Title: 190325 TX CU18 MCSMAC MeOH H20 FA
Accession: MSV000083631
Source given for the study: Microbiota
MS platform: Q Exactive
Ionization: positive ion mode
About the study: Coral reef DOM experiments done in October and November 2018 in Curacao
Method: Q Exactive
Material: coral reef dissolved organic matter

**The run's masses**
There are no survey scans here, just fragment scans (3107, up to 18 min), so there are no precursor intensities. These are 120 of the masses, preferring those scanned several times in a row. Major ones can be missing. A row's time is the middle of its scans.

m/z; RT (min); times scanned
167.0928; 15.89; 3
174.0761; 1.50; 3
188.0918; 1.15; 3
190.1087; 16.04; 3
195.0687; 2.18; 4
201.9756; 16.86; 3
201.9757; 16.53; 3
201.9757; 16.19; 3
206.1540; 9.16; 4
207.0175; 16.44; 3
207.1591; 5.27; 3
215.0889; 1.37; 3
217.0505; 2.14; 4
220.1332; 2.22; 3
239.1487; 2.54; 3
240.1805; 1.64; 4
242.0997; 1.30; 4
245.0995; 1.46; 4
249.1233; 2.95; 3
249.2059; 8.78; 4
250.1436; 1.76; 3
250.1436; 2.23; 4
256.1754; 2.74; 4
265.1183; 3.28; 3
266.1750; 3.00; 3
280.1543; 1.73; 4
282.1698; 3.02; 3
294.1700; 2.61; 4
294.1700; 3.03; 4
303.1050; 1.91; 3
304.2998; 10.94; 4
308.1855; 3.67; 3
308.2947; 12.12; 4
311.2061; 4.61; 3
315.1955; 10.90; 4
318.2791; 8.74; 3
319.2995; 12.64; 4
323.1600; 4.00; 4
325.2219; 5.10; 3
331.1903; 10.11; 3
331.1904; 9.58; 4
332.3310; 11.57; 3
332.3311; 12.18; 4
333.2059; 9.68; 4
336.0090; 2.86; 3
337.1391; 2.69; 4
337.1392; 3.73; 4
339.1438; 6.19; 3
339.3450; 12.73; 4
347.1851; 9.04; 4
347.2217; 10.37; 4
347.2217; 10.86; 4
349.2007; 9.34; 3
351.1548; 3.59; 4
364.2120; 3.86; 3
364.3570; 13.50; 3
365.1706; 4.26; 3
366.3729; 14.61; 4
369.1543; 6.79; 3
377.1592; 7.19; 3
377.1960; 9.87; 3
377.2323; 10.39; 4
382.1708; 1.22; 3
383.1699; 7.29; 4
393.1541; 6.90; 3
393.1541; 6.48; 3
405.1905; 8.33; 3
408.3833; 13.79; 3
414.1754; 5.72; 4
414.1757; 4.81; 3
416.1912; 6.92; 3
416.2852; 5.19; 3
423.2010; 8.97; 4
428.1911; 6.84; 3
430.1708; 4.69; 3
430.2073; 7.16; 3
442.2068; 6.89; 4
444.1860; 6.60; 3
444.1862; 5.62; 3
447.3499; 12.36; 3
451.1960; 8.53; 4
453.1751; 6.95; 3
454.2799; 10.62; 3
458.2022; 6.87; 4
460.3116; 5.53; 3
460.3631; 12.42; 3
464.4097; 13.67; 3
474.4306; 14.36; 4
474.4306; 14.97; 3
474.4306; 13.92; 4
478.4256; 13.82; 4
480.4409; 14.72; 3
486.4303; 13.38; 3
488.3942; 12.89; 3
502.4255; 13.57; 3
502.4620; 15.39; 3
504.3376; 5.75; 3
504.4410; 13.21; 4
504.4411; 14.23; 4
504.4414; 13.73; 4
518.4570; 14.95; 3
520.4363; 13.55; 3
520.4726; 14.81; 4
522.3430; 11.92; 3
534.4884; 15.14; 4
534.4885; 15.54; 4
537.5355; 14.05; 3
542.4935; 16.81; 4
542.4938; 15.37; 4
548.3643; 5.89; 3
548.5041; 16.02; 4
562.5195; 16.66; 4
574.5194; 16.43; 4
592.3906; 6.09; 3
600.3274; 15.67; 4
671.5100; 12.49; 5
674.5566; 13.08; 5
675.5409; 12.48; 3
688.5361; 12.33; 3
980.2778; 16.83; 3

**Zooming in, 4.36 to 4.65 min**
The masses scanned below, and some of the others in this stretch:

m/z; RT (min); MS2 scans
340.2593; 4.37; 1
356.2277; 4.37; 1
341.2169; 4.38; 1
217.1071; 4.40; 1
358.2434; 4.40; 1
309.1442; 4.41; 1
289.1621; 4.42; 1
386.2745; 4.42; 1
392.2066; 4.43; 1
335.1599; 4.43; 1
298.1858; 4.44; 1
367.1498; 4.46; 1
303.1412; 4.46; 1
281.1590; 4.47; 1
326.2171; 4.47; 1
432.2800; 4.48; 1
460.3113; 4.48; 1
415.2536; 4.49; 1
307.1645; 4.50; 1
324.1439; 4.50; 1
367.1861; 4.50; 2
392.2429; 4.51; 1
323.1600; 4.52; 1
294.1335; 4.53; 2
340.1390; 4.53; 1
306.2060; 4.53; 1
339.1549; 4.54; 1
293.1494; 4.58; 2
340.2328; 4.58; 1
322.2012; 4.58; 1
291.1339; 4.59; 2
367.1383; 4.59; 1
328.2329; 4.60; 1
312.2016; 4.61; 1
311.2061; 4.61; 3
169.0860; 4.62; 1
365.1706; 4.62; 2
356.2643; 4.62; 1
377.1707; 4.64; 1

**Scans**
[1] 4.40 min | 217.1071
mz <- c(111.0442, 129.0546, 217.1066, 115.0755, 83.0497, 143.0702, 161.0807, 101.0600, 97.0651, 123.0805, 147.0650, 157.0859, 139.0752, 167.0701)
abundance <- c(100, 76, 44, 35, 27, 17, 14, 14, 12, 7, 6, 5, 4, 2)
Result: Ion formula C10H17O5+; adduct and structure open.
Peaks:
  m/z 83.0497 C5H7O+
  m/z 97.0651 C6H9O+
  m/z 101.0600 C5H9O2+
  m/z 111.0442 C6H7O2+
  m/z 115.0755 C6H11O2+
  m/z 123.0805 C8H11O+
  m/z 129.0546 C6H9O3+
  m/z 143.0702 C7H11O3+
  m/z 147.0650 C6H11O4+
  m/z 157.0859 C8H13O3+
  m/z 161.0807 C7H13O4+
  m/z 217.1066 C10H17O5+ (precursor)

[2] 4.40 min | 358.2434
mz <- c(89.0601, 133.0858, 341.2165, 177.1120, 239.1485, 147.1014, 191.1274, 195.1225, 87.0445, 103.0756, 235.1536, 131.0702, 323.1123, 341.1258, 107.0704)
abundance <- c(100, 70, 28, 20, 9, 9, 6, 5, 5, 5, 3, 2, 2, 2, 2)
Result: C15H36NO8+; most likely C15H32O8 as [M+NH4]+. No structure assigned. Likely class: Organooxygen compounds.
Peaks:
  m/z 87.0445 C4H7O2+
  m/z 89.0601 C4H9O2+
  m/z 103.0756 C5H11O2+
  m/z 133.0858 C6H13O3+
  m/z 147.1014 C7H15O3+
  m/z 177.1120 C8H17O4+
  m/z 191.1274 C9H19O4+
  m/z 195.1225 C8H19O5+
  m/z 239.1485 C10H23O6+

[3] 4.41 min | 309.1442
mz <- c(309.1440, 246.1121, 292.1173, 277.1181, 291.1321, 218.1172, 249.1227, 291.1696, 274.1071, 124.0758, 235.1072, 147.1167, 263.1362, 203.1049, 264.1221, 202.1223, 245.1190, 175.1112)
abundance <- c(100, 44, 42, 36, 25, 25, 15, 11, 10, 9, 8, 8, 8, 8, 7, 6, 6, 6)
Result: Ion formula C15H21N2O5+; adduct and structure open.
Peaks:
  m/z 124.0758 C7H10NO+
  m/z 147.1167 C11H15+
  m/z 175.1112 C12H15O+
  m/z 202.1223 C13H16NO+
  m/z 218.1172 C13H16NO2+
  m/z 246.1121 C14H16NO3+
  m/z 274.1071 C15H16NO4+
  m/z 277.1181 C14H17N2O4+
  m/z 309.1440 C15H21N2O5+ (precursor)

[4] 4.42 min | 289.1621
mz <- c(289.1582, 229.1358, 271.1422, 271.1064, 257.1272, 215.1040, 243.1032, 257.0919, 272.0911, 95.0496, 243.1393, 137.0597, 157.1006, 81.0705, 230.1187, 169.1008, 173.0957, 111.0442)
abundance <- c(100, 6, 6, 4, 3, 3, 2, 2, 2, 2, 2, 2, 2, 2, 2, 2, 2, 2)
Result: Low-mass fragments fit 95.0496 C6H7O+, 81.0705 C6H9+.

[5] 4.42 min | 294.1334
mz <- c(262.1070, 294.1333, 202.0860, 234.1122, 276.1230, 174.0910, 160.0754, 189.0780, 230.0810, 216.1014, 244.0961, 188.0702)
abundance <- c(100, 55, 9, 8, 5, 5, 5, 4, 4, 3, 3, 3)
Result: Ion formula C15H20NO5+; adduct and structure open.

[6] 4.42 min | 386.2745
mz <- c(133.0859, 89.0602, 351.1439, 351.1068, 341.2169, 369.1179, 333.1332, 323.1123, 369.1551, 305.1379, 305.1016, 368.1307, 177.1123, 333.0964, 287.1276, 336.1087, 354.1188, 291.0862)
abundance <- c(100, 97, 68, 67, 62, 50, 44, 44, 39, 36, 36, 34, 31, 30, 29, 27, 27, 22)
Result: Mass differences fit C2H7N to 341.2169. Low-mass fragments fit 133.0859 C6H13O3+, 89.0602 C4H9O2+. Commonly read as 133.0859 (polyethylene glycol unit), 89.0602 (polyethylene glycol unit), though other structures fit.

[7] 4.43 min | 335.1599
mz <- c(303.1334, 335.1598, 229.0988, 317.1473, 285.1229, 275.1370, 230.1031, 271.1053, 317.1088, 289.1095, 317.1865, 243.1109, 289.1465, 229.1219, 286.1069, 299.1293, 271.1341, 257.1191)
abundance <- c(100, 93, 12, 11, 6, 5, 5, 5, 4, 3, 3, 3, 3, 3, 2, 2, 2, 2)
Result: Ion formula C17H23N2O5+; adduct and structure open.

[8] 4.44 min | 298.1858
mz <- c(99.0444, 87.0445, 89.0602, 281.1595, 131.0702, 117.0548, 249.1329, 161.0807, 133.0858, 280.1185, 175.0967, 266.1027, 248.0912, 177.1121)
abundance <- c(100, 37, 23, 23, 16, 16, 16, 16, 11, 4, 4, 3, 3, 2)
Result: C12H28NO7+; most likely C12H24O7 as [M+NH4]+. No structure assigned.
Peaks:
  m/z 87.0445 C4H7O2+
  m/z 89.0602 C4H9O2+
  m/z 99.0444 C5H7O2+
  m/z 117.0548 C5H9O3+
  m/z 131.0702 C6H11O3+
  m/z 133.0858 C6H13O3+
  m/z 161.0807 C7H13O4+
  m/z 249.1329 C11H21O6+
  m/z 281.1595 C12H25O7+

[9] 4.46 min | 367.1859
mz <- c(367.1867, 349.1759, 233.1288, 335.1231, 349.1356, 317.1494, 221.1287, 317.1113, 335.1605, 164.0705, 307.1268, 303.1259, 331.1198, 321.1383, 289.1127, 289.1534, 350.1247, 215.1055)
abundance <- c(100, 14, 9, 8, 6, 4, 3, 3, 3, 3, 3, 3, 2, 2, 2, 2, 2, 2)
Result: Tentative composition C18H27N2O6+. This scan alone may not settle the call.

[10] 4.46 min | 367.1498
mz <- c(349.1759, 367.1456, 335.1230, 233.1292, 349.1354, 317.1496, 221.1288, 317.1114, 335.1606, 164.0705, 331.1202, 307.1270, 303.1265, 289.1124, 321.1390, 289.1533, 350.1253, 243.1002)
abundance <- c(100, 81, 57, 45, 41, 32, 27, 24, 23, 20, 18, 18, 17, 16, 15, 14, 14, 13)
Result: Tentative composition C17H23N2O7+. The call may need more than this one scan.

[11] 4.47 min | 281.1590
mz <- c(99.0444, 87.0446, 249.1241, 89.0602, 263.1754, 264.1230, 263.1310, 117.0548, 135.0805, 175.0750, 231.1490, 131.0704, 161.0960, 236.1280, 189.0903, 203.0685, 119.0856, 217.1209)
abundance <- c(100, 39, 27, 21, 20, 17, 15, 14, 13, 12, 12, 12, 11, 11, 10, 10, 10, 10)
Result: Comes out with scan 8, and the two masses fit one molecule, C12H24O7, as [M+NH4]+ there and [M+H]+ here. So this ion is probably C12H25O7+.
Peaks:
  m/z 87.0446 C4H7O2+
  m/z 89.0602 C4H9O2+
  m/z 99.0444 C5H7O2+
  m/z 117.0548 C5H9O3+
  m/z 119.0856 C9H11+
  m/z 131.0704 C6H11O3+
  m/z 135.0805 C9H11O+
  m/z 161.0960 C11H13O+

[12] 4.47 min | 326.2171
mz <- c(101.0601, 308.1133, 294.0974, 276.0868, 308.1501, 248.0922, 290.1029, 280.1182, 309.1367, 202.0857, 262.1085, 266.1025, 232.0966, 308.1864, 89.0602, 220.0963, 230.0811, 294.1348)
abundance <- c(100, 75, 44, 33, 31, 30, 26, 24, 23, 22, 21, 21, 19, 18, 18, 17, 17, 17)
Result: Low-mass fragments fit 101.0601 C5H9O2+, 89.0602 C4H9O2+. Commonly read as 89.0602 (polyethylene glycol unit), though other structures fit.

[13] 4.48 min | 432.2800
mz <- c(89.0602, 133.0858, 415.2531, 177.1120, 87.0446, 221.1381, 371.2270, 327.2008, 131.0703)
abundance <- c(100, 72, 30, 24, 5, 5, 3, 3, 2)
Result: Likely Nonaethylene glycol, OCCOCCOCCOCCOCCOCCOCCOCCOCCO (C18H38O10, [M+NH4]+). Likely class: Organooxygen compounds.
Peaks:
  m/z 87.0446 C4H7O2+
  m/z 89.0602 C4H9O2+ from *CCOCCO
  m/z 133.0858 C6H13O3+ from *CCOCCOCCO
  m/z 177.1120 C8H17O4+ from *CCOCCOCCOCCO
  m/z 221.1381 C10H21O5+ from *CCOCCOCCOCCOCCO
Chance of each structure for C18H38O10 [M+NH4]+:
  Nonaethylene glycol, OCCOCCOCCOCCOCCOCCOCCOCCOCCO, p=0.88
  not listed, p=0.12

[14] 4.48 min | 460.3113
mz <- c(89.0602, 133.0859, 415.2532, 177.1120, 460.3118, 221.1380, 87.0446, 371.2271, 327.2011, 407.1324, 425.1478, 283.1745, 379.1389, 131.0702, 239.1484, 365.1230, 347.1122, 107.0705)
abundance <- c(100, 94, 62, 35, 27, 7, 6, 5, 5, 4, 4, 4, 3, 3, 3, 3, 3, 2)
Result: C20H46NO10+; most likely C20H42O10 as [M+NH4]+. No structure assigned. Likely class: Organooxygen compounds.
Peaks:
  m/z 87.0446 C4H7O2+
  m/z 89.0602 C4H9O2+
  m/z 133.0859 C6H13O3+
  m/z 177.1120 C8H17O4+
  m/z 221.1380 C10H21O5+
  m/z 327.2011 C14H31O8+
  m/z 460.3118 C20H46NO10+ (precursor)

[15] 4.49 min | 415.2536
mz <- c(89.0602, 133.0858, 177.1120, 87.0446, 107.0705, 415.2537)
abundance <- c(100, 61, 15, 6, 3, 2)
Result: Elutes with scan 13, and the two masses fit one molecule, C18H38O10, as [M+NH4]+ there and [M+H]+ here. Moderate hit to Nonaethylene glycol, OCCOCCOCCOCCOCCOCCOCCOCCOCCO; C18H38O10 as [M+H]+. The formula is firmer than the structure. (Organooxygen compounds).
Peaks:
  m/z 87.0446 C4H7O2+
  m/z 89.0602 C4H9O2+
  m/z 107.0705 C4H11O3+
  m/z 133.0858 C6H13O3+
  m/z 177.1120 C8H17O4+
  m/z 415.2537 C18H39O10+ (precursor)

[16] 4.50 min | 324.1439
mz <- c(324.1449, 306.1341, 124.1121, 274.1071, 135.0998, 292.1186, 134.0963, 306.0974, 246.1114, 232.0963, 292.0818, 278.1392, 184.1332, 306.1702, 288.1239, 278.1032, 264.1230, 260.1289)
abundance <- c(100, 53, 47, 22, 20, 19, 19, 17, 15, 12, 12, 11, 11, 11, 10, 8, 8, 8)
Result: C16H22NO6+; most likely C16H21NO6 as [M+H]+. No structure assigned.
Peaks:
  m/z 124.1121 C8H14N+
  m/z 134.0963 C9H12N+
  m/z 184.1332 C10H18NO2+
  m/z 260.1289 C15H18NO3+
  m/z 264.1230 C14H18NO4+
  m/z 274.1071 C15H16NO4+
  m/z 278.1032 C14H16NO5+
  m/z 278.1392 C15H20NO4+
  m/z 288.1239 C16H18NO4+
  m/z 292.1186 C15H18NO5+
  m/z 306.1341 C16H20NO5+
  m/z 324.1449 C16H22NO6+ (precursor)

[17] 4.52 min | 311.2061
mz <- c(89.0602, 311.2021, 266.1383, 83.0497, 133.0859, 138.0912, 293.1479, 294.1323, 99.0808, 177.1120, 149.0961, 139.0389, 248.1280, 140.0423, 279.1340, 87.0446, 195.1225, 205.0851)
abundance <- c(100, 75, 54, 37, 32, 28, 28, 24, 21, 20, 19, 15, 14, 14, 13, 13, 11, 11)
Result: Low-mass fragments fit 138.0912 C8H12NO+, 133.0859 C6H13O3+, 99.0808 C6H11O+, 89.0602 C4H9O2+, 87.0446 C4H7O2+, 83.0497 C5H7O+. Commonly read as 133.0859 (polyethylene glycol unit), 89.0602 (polyethylene glycol unit), though other structures fit.

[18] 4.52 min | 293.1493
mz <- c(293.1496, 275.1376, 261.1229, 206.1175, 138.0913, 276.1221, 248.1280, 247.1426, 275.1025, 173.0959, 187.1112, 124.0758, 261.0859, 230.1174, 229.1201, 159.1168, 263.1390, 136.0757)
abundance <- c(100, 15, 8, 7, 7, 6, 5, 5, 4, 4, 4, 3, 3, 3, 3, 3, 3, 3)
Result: C15H21N2O4+; most likely C15H20N2O4 as [M+H]+. No structure assigned.
Peaks:
  m/z 124.0758 C7H10NO+
  m/z 136.0757 C8H10NO+
  m/z 138.0913 C8H12NO+
  m/z 159.1168 C12H15+
  m/z 173.0959 C12H13O+
  m/z 187.1112 C13H15O+
  m/z 206.1175 C12H16NO2+
  m/z 230.1174 C14H16NO2+
  m/z 248.1280 C14H18NO3+
  m/z 263.1390 C14H19N2O3+
  m/z 293.1496 C15H21N2O4+ (precursor)
Chance of each structure for C15H20N2O4 [M+H]+:
  Bripiodionen, CC(C)C1OC(=C2C(=O)C(CC(N)=O)N=C2O)C=CC1C, p=0.08
  Fusarochromanone, CC1(C)CC(=O)c2c(ccc(C(=O)CC(N)CO)c2N)O1, p=0.06
  not listed, p=0.86

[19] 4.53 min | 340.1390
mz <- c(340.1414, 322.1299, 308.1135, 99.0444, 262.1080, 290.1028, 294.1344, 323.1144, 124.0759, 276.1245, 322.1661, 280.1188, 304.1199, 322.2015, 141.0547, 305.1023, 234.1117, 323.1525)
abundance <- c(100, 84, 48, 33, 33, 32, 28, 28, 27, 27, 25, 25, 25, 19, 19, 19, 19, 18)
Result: Ion formula C16H22NO7+; adduct and structure open.
Peaks:
  m/z 99.0444 C5H7O2+
  m/z 124.0759 C7H10NO+
  m/z 141.0547 C7H9O3+
  m/z 262.1080 C14H16NO4+
  m/z 276.1245 C15H18NO4+
  m/z 280.1188 C14H18NO5+
  m/z 290.1028 C15H16NO5+
  m/z 294.1344 C15H20NO5+
  m/z 305.1023 C16H17O6+
  m/z 308.1135 C15H18NO6+
  m/z 322.1299 C16H20NO6+
  m/z 340.1414 C16H22NO7+ (precursor)

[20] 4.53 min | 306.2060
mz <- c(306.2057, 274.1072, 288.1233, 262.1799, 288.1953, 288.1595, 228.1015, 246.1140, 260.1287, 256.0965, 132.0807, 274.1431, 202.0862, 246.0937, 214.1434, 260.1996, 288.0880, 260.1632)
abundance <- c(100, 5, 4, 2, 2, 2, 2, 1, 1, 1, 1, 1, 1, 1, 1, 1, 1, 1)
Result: Tentative composition C18H28NO3+.

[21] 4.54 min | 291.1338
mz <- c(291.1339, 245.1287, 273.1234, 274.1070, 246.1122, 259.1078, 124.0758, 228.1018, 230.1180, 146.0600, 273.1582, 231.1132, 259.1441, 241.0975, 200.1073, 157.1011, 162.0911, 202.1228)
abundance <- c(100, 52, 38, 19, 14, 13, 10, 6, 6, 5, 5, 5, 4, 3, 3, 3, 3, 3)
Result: Ion formula C15H19N2O4+; adduct and structure open.
Peaks:
  m/z 124.0758 C7H10NO+
  m/z 146.0600 C9H8NO+
  m/z 157.1011 C12H13+
  m/z 162.0911 C10H12NO+
  m/z 200.1073 C13H14NO+
  m/z 202.1228 C13H16NO+
  m/z 228.1018 C14H14NO2+
  m/z 230.1180 C14H16NO2+
  m/z 231.1132 C13H15N2O2+
  m/z 241.0975 C14H13N2O2+
  m/z 245.1287 C14H17N2O2+
  m/z 246.1122 C14H16NO3+
  m/z 259.1078 C14H15N2O3+
  m/z 273.1234 C15H17N2O3+
  m/z 291.1339 C15H19N2O4+ (precursor)

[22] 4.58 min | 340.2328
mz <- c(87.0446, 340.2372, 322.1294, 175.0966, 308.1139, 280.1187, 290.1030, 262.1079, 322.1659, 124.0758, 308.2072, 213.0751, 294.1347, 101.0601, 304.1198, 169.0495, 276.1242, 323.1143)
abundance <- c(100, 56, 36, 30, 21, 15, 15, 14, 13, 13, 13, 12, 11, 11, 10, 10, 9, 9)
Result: Mass differences fit CH4O to 308.2072. Low-mass fragments fit 124.0758 C7H10NO+, 101.0601 C5H9O2+, 87.0446 C4H7O2+.

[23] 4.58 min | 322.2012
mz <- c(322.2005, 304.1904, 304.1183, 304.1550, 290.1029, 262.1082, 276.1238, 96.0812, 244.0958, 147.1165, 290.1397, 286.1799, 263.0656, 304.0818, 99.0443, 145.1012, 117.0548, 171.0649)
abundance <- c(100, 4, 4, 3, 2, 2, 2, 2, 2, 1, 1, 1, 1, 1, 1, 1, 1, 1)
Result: Tentative composition C18H28NO4+.

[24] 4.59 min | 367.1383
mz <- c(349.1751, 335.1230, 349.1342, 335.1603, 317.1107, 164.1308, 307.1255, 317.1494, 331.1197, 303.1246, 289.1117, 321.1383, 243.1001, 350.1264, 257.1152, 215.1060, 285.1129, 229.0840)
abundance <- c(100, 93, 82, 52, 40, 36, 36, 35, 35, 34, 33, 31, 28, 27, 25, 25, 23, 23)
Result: Tentative composition C18H23O8+. Another ion of the same compound would help confirm this.

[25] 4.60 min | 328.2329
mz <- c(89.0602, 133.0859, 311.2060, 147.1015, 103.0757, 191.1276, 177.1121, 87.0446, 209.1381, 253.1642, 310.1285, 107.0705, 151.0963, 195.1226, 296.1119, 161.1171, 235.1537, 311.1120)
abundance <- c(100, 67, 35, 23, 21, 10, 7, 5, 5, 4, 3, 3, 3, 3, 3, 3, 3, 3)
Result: C14H34NO7+; most likely C14H30O7 as [M+NH4]+. No structure assigned. Likely class: Organooxygen compounds.
Peaks:
  m/z 87.0446 C4H7O2+
  m/z 89.0602 C4H9O2+
  m/z 103.0757 C5H11O2+
  m/z 133.0859 C6H13O3+
  m/z 147.1015 C7H15O3+
  m/z 177.1121 C8H17O4+
  m/z 209.1381 C9H21O5+
Chance of each structure for C14H30O7 [M+NH4]+:
  OCCCOCCOCCOCCOCCOCCCO, p=0.10
  OCCCOCCCOCCOCCOCCOCCO (in silico), p=0.05
  CC(O)COC(C)COCCOCCOCCOCCO (in silico), p=0.04
  not listed, p=0.81

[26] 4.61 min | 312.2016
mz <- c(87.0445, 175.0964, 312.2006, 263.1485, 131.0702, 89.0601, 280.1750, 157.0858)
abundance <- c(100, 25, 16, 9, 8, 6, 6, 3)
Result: C13H30NO7+; most likely C13H26O7 as [M+NH4]+. No structure assigned. Likely class: Organooxygen compounds.
Peaks:
  m/z 87.0445 C4H7O2+
  m/z 89.0601 C4H9O2+
  m/z 131.0702 C6H11O3+
  m/z 312.2006 C13H30NO7+ (precursor)
Chance of each structure for C13H26O7 [M+NH4]+:
  COCCOCCOCCOCCOCCOC(C)=O, p=0.18
  2-methoxy-1,4,7,10,13,16-hexaoxacyclooctadecane, COC1COCCOCCOCCOCCOCCO1, p=0.07
  COCCOCCOCCOCCOCCOCC=O, p=0.03
  not listed, p=0.72

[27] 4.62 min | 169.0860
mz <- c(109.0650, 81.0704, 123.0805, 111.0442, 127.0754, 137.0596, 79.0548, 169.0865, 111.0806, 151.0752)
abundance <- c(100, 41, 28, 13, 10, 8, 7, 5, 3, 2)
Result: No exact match. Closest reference: Vanylglycol, COc1cc(C(O)CO)ccc1O ([M+H-H2O]+ 167.0703), shifted by +2.0157 (+H2). That gives C9H13O3+. Likely change: two more hydrogens (a reduced form). The link is tentative.
Peaks:
  m/z 79.0548 C6H7+
  m/z 81.0704 C6H9+
  m/z 109.0650 C7H9O+
  m/z 111.0442 C6H7O2+
  m/z 123.0805 C8H11O+
  m/z 127.0754 C7H11O2+
  m/z 137.0596 C8H9O2+
  m/z 151.0752 C9H11O2+
  m/z 169.0865 C9H13O3+ (precursor)

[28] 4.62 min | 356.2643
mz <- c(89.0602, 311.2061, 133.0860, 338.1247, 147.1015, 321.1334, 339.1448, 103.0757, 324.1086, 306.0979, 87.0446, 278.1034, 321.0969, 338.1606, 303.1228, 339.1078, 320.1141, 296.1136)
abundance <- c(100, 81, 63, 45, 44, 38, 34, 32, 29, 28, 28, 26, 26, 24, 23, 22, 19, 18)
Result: C16H38NO7+; most likely C16H34O7 as [M+NH4]+. No structure assigned.

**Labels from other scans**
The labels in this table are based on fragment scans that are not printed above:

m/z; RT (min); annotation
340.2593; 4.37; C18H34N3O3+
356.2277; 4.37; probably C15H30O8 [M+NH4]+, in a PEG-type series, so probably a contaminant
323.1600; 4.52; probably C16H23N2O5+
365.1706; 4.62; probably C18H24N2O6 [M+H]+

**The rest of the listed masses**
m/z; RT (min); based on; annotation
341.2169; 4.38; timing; probably [M+H]+ of the molecule that gives 358.2434 (C15H32O8)
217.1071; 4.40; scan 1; C10H17O5+
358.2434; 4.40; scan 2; probably C15H32O8 [M+NH4]+
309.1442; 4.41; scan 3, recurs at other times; C15H21N2O5+ (perhaps background, or a peak's tail)
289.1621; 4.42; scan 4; unknown
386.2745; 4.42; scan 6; unknown
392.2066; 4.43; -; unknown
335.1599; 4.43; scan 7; probably C17H23N2O5+
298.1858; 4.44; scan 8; probably C12H24O7 [M+NH4]+
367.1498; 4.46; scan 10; tentatively C17H23N2O7+
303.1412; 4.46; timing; probably [M+Na]+ of the molecule that gives 298.1858 (C12H24O7)
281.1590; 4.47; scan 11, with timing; probably [M+H]+ of the molecule that gives 298.1858 (C12H24O7)
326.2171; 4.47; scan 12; unknown
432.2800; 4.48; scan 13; likely Nonaethylene glycol, C18H38O10 [M+NH4]+, usually a lab contaminant
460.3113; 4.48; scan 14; probably C20H42O10 [M+NH4]+, in a PEG-type series, so probably a contaminant
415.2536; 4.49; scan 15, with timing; probably [M+H]+ of the molecule that gives 432.2800 (likely Nonaethylene glycol), usually a lab contaminant
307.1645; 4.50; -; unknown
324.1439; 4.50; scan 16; probably C16H21NO6 [M+H]+
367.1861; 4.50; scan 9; tentatively C18H27N2O6+
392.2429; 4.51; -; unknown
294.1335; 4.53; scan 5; probably C15H20NO5+
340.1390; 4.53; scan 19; C16H22NO7+
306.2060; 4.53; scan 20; tentatively C18H28NO3+
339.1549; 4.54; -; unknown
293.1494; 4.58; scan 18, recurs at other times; probably C15H20N2O4 [M+H]+ (perhaps background, or a peak's tail)
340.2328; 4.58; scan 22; unknown
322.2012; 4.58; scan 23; tentatively C18H28NO4+
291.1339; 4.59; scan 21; C15H19N2O4+
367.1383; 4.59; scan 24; tentatively C18H23O8+
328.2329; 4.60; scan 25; probably C14H30O7 [M+NH4]+, in a PEG-type series, so probably a contaminant
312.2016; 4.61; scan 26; probably C13H26O7 [M+NH4]+, in a PEG-type series, so probably a contaminant
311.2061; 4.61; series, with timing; probably [M+H]+ of the molecule that gives 328.2329 (C14H30O7), in a PEG-type series, so probably a contaminant
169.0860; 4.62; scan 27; C9H13O3+
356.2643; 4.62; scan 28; probably C16H34O7 [M+NH4]+
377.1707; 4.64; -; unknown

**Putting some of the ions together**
- At 4.40 min, 2 masses probably come from one molecule, C15H32O8: 358.2434 [M+NH4]+ and 341.2169 [M+H]+.
- At 4.44 min, 3 masses probably come from one molecule, C12H24O7: 298.1858 [M+NH4]+, 281.1590 [M+H]+ and 303.1412 [M+Na]+.
- At 4.48 min, 2 masses probably come from one molecule, likely Nonaethylene glycol (C18H38O10), usually a lab contaminant: 432.2800 [M+NH4]+ and 415.2536 [M+H]+.
- At 4.60 min, 2 masses probably come from one molecule, C14H30O7, in a PEG-type series, so probably a contaminant: 328.2329 [M+NH4]+ and 311.2061 [M+H]+.